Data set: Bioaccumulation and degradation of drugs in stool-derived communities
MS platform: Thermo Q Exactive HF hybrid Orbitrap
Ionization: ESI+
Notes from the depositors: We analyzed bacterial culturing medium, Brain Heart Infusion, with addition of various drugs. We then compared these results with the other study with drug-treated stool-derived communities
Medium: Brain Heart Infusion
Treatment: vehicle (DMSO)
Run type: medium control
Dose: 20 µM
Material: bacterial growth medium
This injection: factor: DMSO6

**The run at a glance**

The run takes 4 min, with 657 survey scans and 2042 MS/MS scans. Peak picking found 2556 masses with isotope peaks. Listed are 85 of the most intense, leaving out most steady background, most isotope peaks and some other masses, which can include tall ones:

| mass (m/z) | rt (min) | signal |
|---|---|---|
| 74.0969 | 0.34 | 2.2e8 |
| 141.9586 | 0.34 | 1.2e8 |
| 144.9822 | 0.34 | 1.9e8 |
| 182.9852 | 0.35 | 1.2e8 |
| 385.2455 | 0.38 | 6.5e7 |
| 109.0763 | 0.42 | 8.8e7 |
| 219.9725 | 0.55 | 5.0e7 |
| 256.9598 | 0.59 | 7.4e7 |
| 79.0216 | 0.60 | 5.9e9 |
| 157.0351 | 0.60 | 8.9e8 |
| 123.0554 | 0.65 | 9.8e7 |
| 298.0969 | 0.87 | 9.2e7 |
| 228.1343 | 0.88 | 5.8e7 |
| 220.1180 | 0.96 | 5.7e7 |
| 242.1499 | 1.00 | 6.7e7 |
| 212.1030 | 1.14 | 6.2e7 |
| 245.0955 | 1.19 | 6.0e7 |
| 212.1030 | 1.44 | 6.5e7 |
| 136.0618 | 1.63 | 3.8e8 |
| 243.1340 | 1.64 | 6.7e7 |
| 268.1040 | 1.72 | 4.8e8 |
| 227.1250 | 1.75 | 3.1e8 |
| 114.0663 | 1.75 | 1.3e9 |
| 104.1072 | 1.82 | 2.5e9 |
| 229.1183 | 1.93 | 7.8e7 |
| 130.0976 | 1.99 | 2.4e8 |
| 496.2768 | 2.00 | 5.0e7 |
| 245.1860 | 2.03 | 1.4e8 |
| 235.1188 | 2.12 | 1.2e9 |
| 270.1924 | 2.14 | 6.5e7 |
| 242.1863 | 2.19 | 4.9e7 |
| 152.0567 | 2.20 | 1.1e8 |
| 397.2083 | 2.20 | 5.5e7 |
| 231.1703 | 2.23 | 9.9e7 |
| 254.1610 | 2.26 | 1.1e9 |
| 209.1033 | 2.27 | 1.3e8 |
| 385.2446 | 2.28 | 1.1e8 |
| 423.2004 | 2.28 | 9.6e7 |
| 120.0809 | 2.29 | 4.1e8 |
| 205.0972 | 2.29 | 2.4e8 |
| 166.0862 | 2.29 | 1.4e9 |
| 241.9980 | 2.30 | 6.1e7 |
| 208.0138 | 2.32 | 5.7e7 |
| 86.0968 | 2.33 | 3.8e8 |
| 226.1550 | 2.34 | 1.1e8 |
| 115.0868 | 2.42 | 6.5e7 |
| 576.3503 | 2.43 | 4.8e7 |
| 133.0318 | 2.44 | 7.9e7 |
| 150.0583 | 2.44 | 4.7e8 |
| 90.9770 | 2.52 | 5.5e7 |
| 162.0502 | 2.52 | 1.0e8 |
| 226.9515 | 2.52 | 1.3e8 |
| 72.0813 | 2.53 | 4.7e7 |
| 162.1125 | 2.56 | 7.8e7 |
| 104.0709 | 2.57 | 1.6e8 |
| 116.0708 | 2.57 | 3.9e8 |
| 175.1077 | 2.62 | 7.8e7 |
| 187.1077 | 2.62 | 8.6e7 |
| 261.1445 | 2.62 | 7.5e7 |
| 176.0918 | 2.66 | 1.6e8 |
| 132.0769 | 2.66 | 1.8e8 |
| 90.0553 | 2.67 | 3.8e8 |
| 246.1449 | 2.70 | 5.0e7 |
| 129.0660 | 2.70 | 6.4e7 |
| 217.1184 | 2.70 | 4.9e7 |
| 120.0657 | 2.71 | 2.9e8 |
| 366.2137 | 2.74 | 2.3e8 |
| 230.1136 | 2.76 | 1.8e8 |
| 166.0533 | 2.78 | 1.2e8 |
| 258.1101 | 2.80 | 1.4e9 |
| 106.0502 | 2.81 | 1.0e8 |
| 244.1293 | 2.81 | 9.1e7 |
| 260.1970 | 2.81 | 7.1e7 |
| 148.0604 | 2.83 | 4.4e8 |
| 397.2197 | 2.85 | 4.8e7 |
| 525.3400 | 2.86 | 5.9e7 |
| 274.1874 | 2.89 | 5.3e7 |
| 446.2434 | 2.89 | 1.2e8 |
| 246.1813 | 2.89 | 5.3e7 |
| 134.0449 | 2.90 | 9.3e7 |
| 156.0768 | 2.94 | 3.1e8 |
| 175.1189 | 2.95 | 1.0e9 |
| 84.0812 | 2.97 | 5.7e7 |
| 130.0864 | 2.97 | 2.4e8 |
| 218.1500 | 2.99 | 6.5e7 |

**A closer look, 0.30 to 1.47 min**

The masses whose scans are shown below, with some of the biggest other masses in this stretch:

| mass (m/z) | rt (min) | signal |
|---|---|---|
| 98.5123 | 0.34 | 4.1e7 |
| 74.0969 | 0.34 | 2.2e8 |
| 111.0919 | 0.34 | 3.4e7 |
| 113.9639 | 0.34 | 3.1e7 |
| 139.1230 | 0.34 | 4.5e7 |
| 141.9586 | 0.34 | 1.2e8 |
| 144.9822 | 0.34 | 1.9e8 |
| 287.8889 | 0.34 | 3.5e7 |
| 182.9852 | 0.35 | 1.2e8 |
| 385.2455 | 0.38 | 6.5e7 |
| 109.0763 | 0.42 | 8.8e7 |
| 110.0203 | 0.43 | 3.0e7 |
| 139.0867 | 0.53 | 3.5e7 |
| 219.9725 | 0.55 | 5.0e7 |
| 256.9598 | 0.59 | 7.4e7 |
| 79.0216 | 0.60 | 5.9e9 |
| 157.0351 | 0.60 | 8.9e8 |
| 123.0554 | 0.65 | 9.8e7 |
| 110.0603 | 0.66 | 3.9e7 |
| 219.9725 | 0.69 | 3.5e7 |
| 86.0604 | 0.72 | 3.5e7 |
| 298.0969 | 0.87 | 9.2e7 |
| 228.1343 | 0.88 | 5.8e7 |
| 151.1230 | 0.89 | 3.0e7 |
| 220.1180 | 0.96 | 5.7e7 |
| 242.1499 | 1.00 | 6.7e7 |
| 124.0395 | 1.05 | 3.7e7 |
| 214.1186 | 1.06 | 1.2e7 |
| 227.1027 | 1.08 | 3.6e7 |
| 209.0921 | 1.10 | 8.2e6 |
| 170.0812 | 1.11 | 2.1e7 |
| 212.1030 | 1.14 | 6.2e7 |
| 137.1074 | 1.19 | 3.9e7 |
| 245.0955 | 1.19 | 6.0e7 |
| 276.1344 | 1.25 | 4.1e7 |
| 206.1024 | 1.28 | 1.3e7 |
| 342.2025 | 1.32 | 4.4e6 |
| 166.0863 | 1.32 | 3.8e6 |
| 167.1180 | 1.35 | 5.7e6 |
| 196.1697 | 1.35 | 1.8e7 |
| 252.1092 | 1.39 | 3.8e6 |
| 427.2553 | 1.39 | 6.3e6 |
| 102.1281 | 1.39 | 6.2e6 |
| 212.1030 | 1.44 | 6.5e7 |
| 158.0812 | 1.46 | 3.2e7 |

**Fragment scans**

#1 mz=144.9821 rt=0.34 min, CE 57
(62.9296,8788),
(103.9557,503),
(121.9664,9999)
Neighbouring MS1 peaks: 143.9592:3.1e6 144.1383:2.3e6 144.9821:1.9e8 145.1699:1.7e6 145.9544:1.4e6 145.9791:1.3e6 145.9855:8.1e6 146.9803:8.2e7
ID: Likely inorganic or metal-containing ion. (p = 0.80)

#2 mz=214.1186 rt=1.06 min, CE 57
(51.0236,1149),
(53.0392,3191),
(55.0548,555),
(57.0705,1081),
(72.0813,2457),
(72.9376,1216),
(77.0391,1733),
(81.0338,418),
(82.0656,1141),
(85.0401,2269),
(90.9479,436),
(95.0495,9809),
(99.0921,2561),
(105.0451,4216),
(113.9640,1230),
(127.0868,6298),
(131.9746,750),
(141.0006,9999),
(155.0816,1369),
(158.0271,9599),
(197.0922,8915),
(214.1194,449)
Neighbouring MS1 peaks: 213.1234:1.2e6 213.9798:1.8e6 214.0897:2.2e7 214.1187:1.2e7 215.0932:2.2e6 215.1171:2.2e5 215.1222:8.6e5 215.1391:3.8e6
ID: Likely formula C9H15N3O3 ([M+H]+, ion C9H16N3O3+). (p = 0.95) Class: Carboxylic acids and derivatives. The spectrum may be mixed.
Peaks:
- 214.1194 precursor
- 197.0922 C9H13N2O3+ loss of NH3
- 155.0816 C7H11N2O2+ loss of C2H5NO
- 127.0868 C6H11N2O+ loss of C3H5NO2
- 105.0451 C6H5N2+
- 99.0921 C5H11N2+
- 95.0495 C6H7O+
- 85.0401 C3H5N2O+
- 82.0656 C5H8N+
- 81.0338 C5H5O+
- 77.0391 C6H5+
- 72.0813 C4H10N+
- 57.0705 C4H9+
- 55.0548 C4H7+
- 53.0392 C4H5+
- 51.0236 C4H3+
Structure candidates for C9H15N3O3 [M+H]+, most likely first:
- 2-[(2S,5S)-3,6-dioxo-5-propan-2-ylpiperazin-2-yl]acetamide, CC(C)C1NC(=O)C(CC(N)=O)NC1=O (in silico): 0.14
- N-[1-(2,5-dioxoimidazolidin-4-yl)-2-methylpropyl]acetamide, CC(=O)NC(C(C)C)C1NC(=O)NC1=O: 0.03
- none of these: 0.83

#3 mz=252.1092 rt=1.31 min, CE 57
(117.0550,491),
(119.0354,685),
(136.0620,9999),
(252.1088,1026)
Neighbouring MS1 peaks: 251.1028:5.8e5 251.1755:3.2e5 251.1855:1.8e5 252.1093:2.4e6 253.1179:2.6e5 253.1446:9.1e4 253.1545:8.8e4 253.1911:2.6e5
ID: Deoxyadenosine, C10H13N5O3, [M+H]+, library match (level 2). SMILES Nc1ncnc2c1ncn2C1CC(O)C(CO)O1 Ambiguous: 5'-deoxyadenosine (CC1OC(n2cnc3c(N)ncnc32)C(O)C1O) fits too.
Peaks:
- 252.1088 precursor
- 136.0620 C5H6N5+
- 119.0354 C5H3N4+

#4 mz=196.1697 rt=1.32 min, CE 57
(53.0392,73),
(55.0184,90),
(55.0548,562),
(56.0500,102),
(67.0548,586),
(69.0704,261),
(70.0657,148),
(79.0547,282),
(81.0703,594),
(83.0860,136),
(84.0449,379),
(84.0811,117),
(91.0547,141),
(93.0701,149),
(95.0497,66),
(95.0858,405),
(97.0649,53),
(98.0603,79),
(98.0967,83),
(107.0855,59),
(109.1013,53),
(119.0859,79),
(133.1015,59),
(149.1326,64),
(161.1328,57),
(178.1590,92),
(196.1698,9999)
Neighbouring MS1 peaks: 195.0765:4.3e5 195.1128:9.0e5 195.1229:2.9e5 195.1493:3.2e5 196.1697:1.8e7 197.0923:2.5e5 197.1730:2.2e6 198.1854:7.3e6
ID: Likely formula C12H21NO ([M+H]+, ion C12H22NO+). (p = 0.74).
Peaks:
- 196.1698 precursor
- 178.1590 C12H20N+ loss of H2O
- 161.1328 C12H17+ loss of H2O + NH3
- 149.1326 C11H17+ loss of CH5NO
- 133.1015 C10H13+
- 119.0859 C9H11+
- 109.1013 C8H13+ loss of C4H9NO
- 107.0855 C8H11+ loss of C4H11NO
- 98.0967 C6H12N+ loss of C6H10O
- 98.0603 C5H8NO+ loss of C7H14
- 97.0649 C6H9O+ loss of C6H13N
- 95.0858 C7H11+
- 95.0497 C6H7O+
- 93.0701 C7H9+
- 91.0547 C7H7+
- 84.0811 C5H10N+
- 84.0449 C4H6NO+
- 83.0860 C6H11+
- 81.0703 C6H9+
- 79.0547 C6H7+
- 70.0657 C4H8N+
- 69.0704 C5H9+
- 67.0548 C5H7+
- 56.0500 C3H6N+
- 55.0548 C4H7+
- 55.0184 C3H3O+
- 53.0392 C4H5+
Structure candidates for C12H21NO [M+H]+, most likely first:
- 5-[(E)-oct-1-enyl]pyrrolidin-2-one, CCCCCCC=CC1CCC(=O)N1: 0.16
- none of these: 0.84

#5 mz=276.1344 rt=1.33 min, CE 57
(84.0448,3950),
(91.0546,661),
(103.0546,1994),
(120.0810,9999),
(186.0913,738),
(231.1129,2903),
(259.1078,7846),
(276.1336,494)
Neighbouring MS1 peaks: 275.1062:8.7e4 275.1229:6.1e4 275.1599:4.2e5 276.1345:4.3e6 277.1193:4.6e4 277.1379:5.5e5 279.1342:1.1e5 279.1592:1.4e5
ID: Ion formula C14H18N3O3+; adduct and structure open. (p = 1.00). Class: Carboxylic acids and derivatives.
Peaks:
- 276.1336 precursor
- 259.1078 C14H15N2O3+ loss of NH3
- 231.1129 C13H15N2O2+ loss of CH3NO
- 186.0913 C12H12NO+ loss of C2H6N2O2
- 120.0810 C8H10N+
- 103.0546 C8H7+
- 91.0546 C7H7+
- 84.0448 C4H6NO+

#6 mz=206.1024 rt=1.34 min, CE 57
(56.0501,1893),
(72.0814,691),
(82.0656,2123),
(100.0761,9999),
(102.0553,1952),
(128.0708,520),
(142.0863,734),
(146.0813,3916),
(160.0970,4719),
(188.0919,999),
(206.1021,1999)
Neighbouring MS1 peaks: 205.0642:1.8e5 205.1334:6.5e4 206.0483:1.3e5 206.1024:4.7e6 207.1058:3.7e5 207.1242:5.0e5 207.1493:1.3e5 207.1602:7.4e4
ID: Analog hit: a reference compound | CC(NC(C(=O)O)C(C)O)C(=O)O | [M+H]+ | delta +14.0157 | +CH2. Likely C8H15NO5, observed as [M+H]+. The scaffold is a hypothesis.
Peaks:
- 206.1021 precursor
- 188.0919 C8H14NO4+ loss of H2O
- 160.0970 C7H14NO3+ loss of CH2O2
- 146.0813 C6H12NO3+ loss of C2H4O2
- 142.0863 C7H12NO2+ loss of CH2O2 + H2O
- 128.0708 C6H10NO2+ loss of C2H6O3
- 102.0553 C4H8NO2+
- 100.0761 C5H10NO+
- 82.0656 C5H8N+
- 56.0501 C3H6N+

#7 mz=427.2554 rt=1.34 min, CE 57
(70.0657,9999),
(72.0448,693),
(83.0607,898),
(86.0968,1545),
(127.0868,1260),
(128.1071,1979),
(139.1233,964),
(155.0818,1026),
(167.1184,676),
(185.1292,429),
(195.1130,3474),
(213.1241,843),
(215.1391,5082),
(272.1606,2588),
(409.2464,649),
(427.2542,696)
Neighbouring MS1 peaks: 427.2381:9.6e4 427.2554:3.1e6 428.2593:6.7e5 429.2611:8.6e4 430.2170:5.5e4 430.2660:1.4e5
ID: Likely formula C20H34N4O6 ([M+H]+, ion C20H35N4O6+). (p = 0.89). Class: Polypeptides.
Peaks:
- 427.2542 precursor
- 409.2464 C20H33N4O5+ loss of H2O
- 272.1606 C12H22N3O4+
- 215.1391 C10H19N2O3+
- 213.1241 C10H17N2O3+
- 195.1130 C10H15N2O2+
- 185.1292 C9H17N2O2+
- 167.1184 C9H15N2O+
- 155.0818 C7H11N2O2+
- 139.1233 C8H15N2+
- 128.1071 C7H14NO+
- 127.0868 C6H11N2O+
- 86.0968 C5H12N+
- 83.0607 C4H7N2+
- 72.0448 C3H6NO+
- 70.0657 C4H8N+
Structure candidates for C20H34N4O6 [M+H]+, most likely first:
- CC(=O)NC(CC(C)C)C(=O)NCC(=O)N1CCCC1C(=O)NC(C(=O)O)C(C)C (in silico): 0.12
- none of these: 0.88

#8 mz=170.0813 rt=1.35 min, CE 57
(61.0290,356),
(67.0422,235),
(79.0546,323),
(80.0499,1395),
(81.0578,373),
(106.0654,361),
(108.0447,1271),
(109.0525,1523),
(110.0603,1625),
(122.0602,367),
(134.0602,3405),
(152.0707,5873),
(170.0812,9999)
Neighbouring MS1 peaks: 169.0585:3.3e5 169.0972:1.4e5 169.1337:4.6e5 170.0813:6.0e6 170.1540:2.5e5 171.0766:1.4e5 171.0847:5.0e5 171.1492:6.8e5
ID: Level 3: related to the [M+H]+ ion of Ginkgotoxin, COCc1c(CO)cnc(C)c1O, with -CH2 (-14.0157 Da). Likely C8H11NO3, observed as [M+H]+. Likely change: one CH2 fewer (demethylated form or lower homolog). The scaffold is a hypothesis.
Peaks:
- 170.0812 precursor
- 152.0707 C8H10NO2+ loss of H2O
- 134.0602 C8H8NO+ loss of 2 H2O
- 110.0603 C6H8NO+ loss of C2H4O2
- 109.0525 C6H7NO+•
- 106.0654 C7H8N+ loss of CH2O2 + H2O
- 80.0499 C5H6N+ loss of C3H6O3
- 79.0546 C6H7+ loss of C2H5NO3

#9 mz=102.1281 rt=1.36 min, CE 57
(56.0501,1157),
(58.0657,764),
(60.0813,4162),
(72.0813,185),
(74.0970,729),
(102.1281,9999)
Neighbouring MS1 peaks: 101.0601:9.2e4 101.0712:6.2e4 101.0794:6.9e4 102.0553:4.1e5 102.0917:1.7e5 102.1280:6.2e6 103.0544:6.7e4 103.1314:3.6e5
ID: Ion formula C6H16N+; adduct and structure open. (p = 1.00). Class: Organonitrogen compounds.
Peaks:
- 102.1281 precursor
- 74.0970 C4H12N+ loss of C2H4
- 72.0813 C4H10N+ loss of C2H6
- 60.0813 C3H10N+ loss of C3H6
- 58.0657 C3H8N+ loss of C3H8

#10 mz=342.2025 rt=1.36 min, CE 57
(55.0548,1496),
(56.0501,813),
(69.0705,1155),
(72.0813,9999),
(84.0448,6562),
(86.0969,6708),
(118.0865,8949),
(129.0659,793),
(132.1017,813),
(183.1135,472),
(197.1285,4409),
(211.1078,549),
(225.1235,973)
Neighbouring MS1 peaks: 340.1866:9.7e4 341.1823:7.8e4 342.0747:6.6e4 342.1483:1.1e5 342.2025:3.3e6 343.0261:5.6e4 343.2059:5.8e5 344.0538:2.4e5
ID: Ion formula C16H28N3O5+; adduct and structure open. (p = 1.00). Class: Polypeptides.
Peaks:
- 225.1235 C11H17N2O3+
- 211.1078 C10H15N2O3+
- 197.1285 C10H17N2O2+
- 183.1135 C9H15N2O2+
- 132.1017 C6H14NO2+
- 129.0659 C5H9N2O2+
- 118.0865 C5H12NO2+
- 86.0969 C5H12N+
- 84.0448 C4H6NO+
- 72.0813 C4H10N+
- 69.0705 C5H9+
- 56.0501 C3H6N+
- 55.0548 C4H7+
Structure candidates, most likely first:
- Glu-Ile-Val, CCC(C)C(NC(=O)C(N)CCC(=O)O)C(=O)NC(C(=O)O)C(C)C as [M+H-H2O]+: 0.11
- CCC(C)C(NC(=O)C1CCC(=O)N1)C(=O)NC(C(=O)O)C(C)C as [M+H]+ (in silico): 0.09
- none of these: 0.80

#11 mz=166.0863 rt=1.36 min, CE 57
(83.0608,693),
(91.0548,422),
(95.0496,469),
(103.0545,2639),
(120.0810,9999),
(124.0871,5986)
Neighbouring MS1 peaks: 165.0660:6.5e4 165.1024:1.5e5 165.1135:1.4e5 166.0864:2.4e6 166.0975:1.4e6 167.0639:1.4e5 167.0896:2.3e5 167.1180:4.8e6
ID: C9H11NO2, seen as [M+H]+; assigned to Phenylalanine, NC(Cc1ccccc1)C(=O)O. (p = 0.94).
Peaks:
- 120.0810 C8H10N+ phenylalanine immonium
- 103.0545 C8H7+ loss of CH5NO2
- 95.0496 C6H7O+ loss of C3H5NO
- 91.0548 C7H7+ benzyl/tropylium
Structure candidates for C9H11NO2 [M+H]+, most likely first:
- Phenylalanine, NC(Cc1ccccc1)C(=O)O: 0.94
- none of these: 0.06

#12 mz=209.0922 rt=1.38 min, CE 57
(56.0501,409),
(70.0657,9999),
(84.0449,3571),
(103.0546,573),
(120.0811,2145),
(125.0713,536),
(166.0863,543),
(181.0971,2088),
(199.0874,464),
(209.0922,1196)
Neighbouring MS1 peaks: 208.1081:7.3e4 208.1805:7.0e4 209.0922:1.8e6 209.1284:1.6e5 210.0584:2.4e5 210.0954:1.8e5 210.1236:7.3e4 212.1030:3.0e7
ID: Ion formula C10H13N2O3+; adduct and structure open. (p = 0.99). Class: Carboxylic acids and derivatives.
Peaks:
- 209.0922 precursor
- 181.0971 C9H13N2O2+ loss of CO
- 166.0863 C9H12NO2+ loss of HNCO
- 125.0713 C6H9N2O+ loss of C4H4O2
- 120.0811 C8H10N+ loss of C2H3NO3
- 103.0546 C8H7+
- 84.0449 C4H6NO+
- 70.0657 C4H8N+
- 56.0501 C3H6N+

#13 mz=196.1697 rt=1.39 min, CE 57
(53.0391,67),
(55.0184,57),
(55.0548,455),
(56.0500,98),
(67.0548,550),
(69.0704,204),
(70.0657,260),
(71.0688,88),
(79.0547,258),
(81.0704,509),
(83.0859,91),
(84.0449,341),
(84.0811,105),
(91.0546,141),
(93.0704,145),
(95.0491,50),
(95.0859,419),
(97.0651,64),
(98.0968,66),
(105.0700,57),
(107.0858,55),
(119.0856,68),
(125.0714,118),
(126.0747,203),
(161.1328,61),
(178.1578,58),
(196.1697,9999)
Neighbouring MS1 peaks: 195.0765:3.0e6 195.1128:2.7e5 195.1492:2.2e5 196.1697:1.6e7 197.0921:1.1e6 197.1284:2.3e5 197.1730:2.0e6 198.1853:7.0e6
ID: Likely formula C12H21NO ([M+H]+, ion C12H22NO+). (p = 0.73).
Peaks:
- 196.1697 precursor
- 161.1328 C12H17+ loss of H2O + NH3
- 119.0856 C9H11+
- 107.0858 C8H11+ loss of C4H11NO
- 105.0700 C8H9+
- 98.0968 C6H12N+ loss of C6H10O
- 97.0651 C6H9O+ loss of C6H13N
- 95.0859 C7H11+
- 95.0491 C6H7O+
- 93.0704 C7H9+
- 91.0546 C7H7+
- 84.0811 C5H10N+
- 84.0449 C4H6NO+
- 83.0859 C6H11+
- 81.0704 C6H9+
- 79.0547 C6H7+
- 70.0657 C4H8N+
- 69.0704 C5H9+
- 67.0548 C5H7+
- 56.0500 C3H6N+
- 55.0548 C4H7+
- 55.0184 C3H3O+
- 53.0391 C4H5+
Structure candidates for C12H21NO [M+H]+, most likely first:
- 5-[(E)-oct-1-enyl]pyrrolidin-2-one, CCCCCCC=CC1CCC(=O)N1: 0.16
- none of these: 0.84

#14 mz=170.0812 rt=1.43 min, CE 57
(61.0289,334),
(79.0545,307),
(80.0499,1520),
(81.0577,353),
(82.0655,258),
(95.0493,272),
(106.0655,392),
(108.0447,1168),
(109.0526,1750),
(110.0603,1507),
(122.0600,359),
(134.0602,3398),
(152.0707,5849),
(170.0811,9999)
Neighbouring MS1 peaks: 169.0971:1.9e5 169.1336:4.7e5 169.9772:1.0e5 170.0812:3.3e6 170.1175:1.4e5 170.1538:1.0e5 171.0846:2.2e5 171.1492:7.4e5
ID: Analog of Ginkgotoxin (COCc1c(CO)cnc(C)c1O); mass difference -14.0157, -CH2. Formula C8H11NO3, [M+H]+. Probably one CH2 fewer (demethylated form or lower homolog); the site is not known. The link is tentative.
Peaks:
- 170.0811 precursor
- 152.0707 C8H10NO2+ loss of H2O
- 134.0602 C8H8NO+ loss of 2 H2O
- 110.0603 C6H8NO+ loss of C2H4O2
- 109.0526 C6H7NO+•
- 106.0655 C7H8N+ loss of CH2O2 + H2O
- 95.0493 C6H7O+ loss of C2H5NO2
- 82.0655 C5H8N+ loss of C3H4O3
- 80.0499 C5H6N+ loss of C3H6O3
- 79.0545 C6H7+ loss of C2H5NO3

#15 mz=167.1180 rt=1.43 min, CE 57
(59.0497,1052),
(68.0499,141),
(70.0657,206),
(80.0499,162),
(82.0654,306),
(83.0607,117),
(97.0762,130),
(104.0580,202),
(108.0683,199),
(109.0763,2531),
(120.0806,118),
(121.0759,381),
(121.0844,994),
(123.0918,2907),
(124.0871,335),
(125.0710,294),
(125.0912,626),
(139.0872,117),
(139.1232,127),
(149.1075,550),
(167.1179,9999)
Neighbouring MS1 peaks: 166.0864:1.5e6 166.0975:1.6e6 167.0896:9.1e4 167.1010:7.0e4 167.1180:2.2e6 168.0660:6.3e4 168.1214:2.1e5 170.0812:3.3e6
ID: Ion formula C9H15N2O+; adduct and structure open. (p = 0.99).
Peaks:
- 167.1179 precursor
- 149.1075 C9H13N2+ loss of H2O
- 139.1232 C8H15N2+ loss of CO
- 139.0872 C7H11N2O+ loss of C2H4
- 125.0710 C6H9N2O+ loss of C3H6
- 123.0918 C7H11N2+ loss of C2H4O
- 121.0759 C7H9N2+ loss of C2H6O
- 120.0806 C8H10N+ loss of CH5NO
- 109.0763 C6H9N2+ loss of C3H6O
- 97.0762 C5H9N2+ loss of C4H6O
- 83.0607 C4H7N2+ loss of C5H8O
- 82.0654 C5H8N+ loss of C4H7NO
- 80.0499 C5H6N+ loss of C4H9NO
- 70.0657 C4H8N+ loss of C5H7NO
- 68.0499 C4H6N+ loss of C5H9NO
- 59.0497 C3H7O+

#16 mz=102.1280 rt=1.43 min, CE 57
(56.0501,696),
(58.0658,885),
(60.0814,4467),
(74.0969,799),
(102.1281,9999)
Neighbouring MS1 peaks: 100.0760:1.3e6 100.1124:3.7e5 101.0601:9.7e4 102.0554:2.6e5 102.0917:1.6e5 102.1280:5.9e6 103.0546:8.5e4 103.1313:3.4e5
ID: Ion formula C6H16N+; adduct and structure open. (p = 1.00). Class: Organonitrogen compounds.
Peaks:
- 102.1281 precursor
- 74.0969 C4H12N+ loss of C2H4
- 60.0814 C3H10N+ loss of C3H6
- 58.0658 C3H8N+ loss of C3H8

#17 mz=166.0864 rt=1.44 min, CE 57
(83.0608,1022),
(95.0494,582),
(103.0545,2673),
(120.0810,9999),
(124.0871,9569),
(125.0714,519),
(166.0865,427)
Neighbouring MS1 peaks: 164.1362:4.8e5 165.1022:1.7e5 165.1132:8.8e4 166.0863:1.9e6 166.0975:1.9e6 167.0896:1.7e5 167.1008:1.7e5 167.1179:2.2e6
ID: C9H11NO2, seen as [M+H]+; assigned to Phenylalanine, NC(Cc1ccccc1)C(=O)O. (p = 0.92). Class: Carboxylic acids and derivatives.
Peaks:
- 166.0865 precursor
- 120.0810 C8H10N+ phenylalanine immonium
- 103.0545 C8H7+ loss of CH5NO2
- 95.0494 C6H7O+ loss of C3H5NO
Structure candidates for C9H11NO2 [M+H]+, most likely first:
- Phenylalanine, NC(Cc1ccccc1)C(=O)O: 0.92
- none of these: 0.08

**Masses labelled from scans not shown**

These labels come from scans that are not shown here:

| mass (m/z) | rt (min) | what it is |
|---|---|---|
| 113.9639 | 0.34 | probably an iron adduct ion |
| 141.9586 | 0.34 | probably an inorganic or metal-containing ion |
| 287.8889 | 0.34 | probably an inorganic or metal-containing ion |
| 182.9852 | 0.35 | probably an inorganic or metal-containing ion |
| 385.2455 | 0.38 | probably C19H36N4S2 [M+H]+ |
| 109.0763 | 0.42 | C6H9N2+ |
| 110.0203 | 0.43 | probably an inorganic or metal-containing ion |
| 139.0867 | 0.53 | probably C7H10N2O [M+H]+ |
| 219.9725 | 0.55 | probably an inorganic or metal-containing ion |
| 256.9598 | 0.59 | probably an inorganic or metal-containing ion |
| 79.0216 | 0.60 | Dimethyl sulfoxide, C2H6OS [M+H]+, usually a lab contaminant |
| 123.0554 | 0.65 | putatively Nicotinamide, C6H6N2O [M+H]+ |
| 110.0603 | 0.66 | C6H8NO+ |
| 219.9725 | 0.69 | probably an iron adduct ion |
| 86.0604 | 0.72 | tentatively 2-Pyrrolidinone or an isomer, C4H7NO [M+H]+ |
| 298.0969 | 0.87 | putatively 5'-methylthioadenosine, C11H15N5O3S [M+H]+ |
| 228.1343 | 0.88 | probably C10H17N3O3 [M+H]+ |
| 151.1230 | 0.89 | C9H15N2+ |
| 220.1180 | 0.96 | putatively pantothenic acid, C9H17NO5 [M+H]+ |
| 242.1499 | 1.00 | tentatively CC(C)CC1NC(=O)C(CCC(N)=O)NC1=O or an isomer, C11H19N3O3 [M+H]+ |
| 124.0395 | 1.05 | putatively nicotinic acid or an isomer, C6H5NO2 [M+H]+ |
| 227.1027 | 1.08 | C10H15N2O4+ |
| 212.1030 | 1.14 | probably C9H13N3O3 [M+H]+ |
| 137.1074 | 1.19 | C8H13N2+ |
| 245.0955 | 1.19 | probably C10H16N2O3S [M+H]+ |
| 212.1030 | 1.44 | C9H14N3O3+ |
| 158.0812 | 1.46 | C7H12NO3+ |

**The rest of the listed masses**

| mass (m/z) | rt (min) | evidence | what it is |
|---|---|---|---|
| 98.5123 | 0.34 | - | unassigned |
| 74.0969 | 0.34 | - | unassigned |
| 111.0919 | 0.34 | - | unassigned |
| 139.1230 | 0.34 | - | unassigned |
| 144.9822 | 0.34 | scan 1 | probably an inorganic or metal-containing ion |
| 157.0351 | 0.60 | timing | probably [2M+H]+ of the molecule that gives 79.0216 (Dimethyl sulfoxide), usually a lab contaminant |
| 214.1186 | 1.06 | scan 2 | probably C9H15N3O3 [M+H]+ (the spectrum may be mixed) |
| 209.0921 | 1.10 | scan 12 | C10H13N2O3+ |
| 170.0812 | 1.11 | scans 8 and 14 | probably C8H11NO3 [M+H]+ |
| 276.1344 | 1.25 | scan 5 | C14H18N3O3+ |
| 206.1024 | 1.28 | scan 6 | probably C8H15NO5 [M+H]+ |
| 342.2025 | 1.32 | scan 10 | C16H28N3O5+ |
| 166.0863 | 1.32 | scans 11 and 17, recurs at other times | Phenylalanine, C9H11NO2 [M+H]+ (perhaps background, or a peak's tail) |
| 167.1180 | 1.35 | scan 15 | C9H15N2O+ |
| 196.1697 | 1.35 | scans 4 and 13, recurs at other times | probably C12H21NO [M+H]+ (perhaps background, or a peak's tail) |
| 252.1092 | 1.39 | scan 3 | putatively Deoxyadenosine or an isomer, C10H13N5O3 [M+H]+ |
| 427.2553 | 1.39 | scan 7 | probably C20H34N4O6 [M+H]+ |
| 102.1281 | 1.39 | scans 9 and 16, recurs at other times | C6H16N+ (perhaps background, or a peak's tail) |

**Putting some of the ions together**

- At 0.60 min, 2 masses probably come from one molecule, Dimethyl sulfoxide (C2H6OS), usually a lab contaminant: 79.0216 [M+H]+ and 157.0351 [2M+H]+.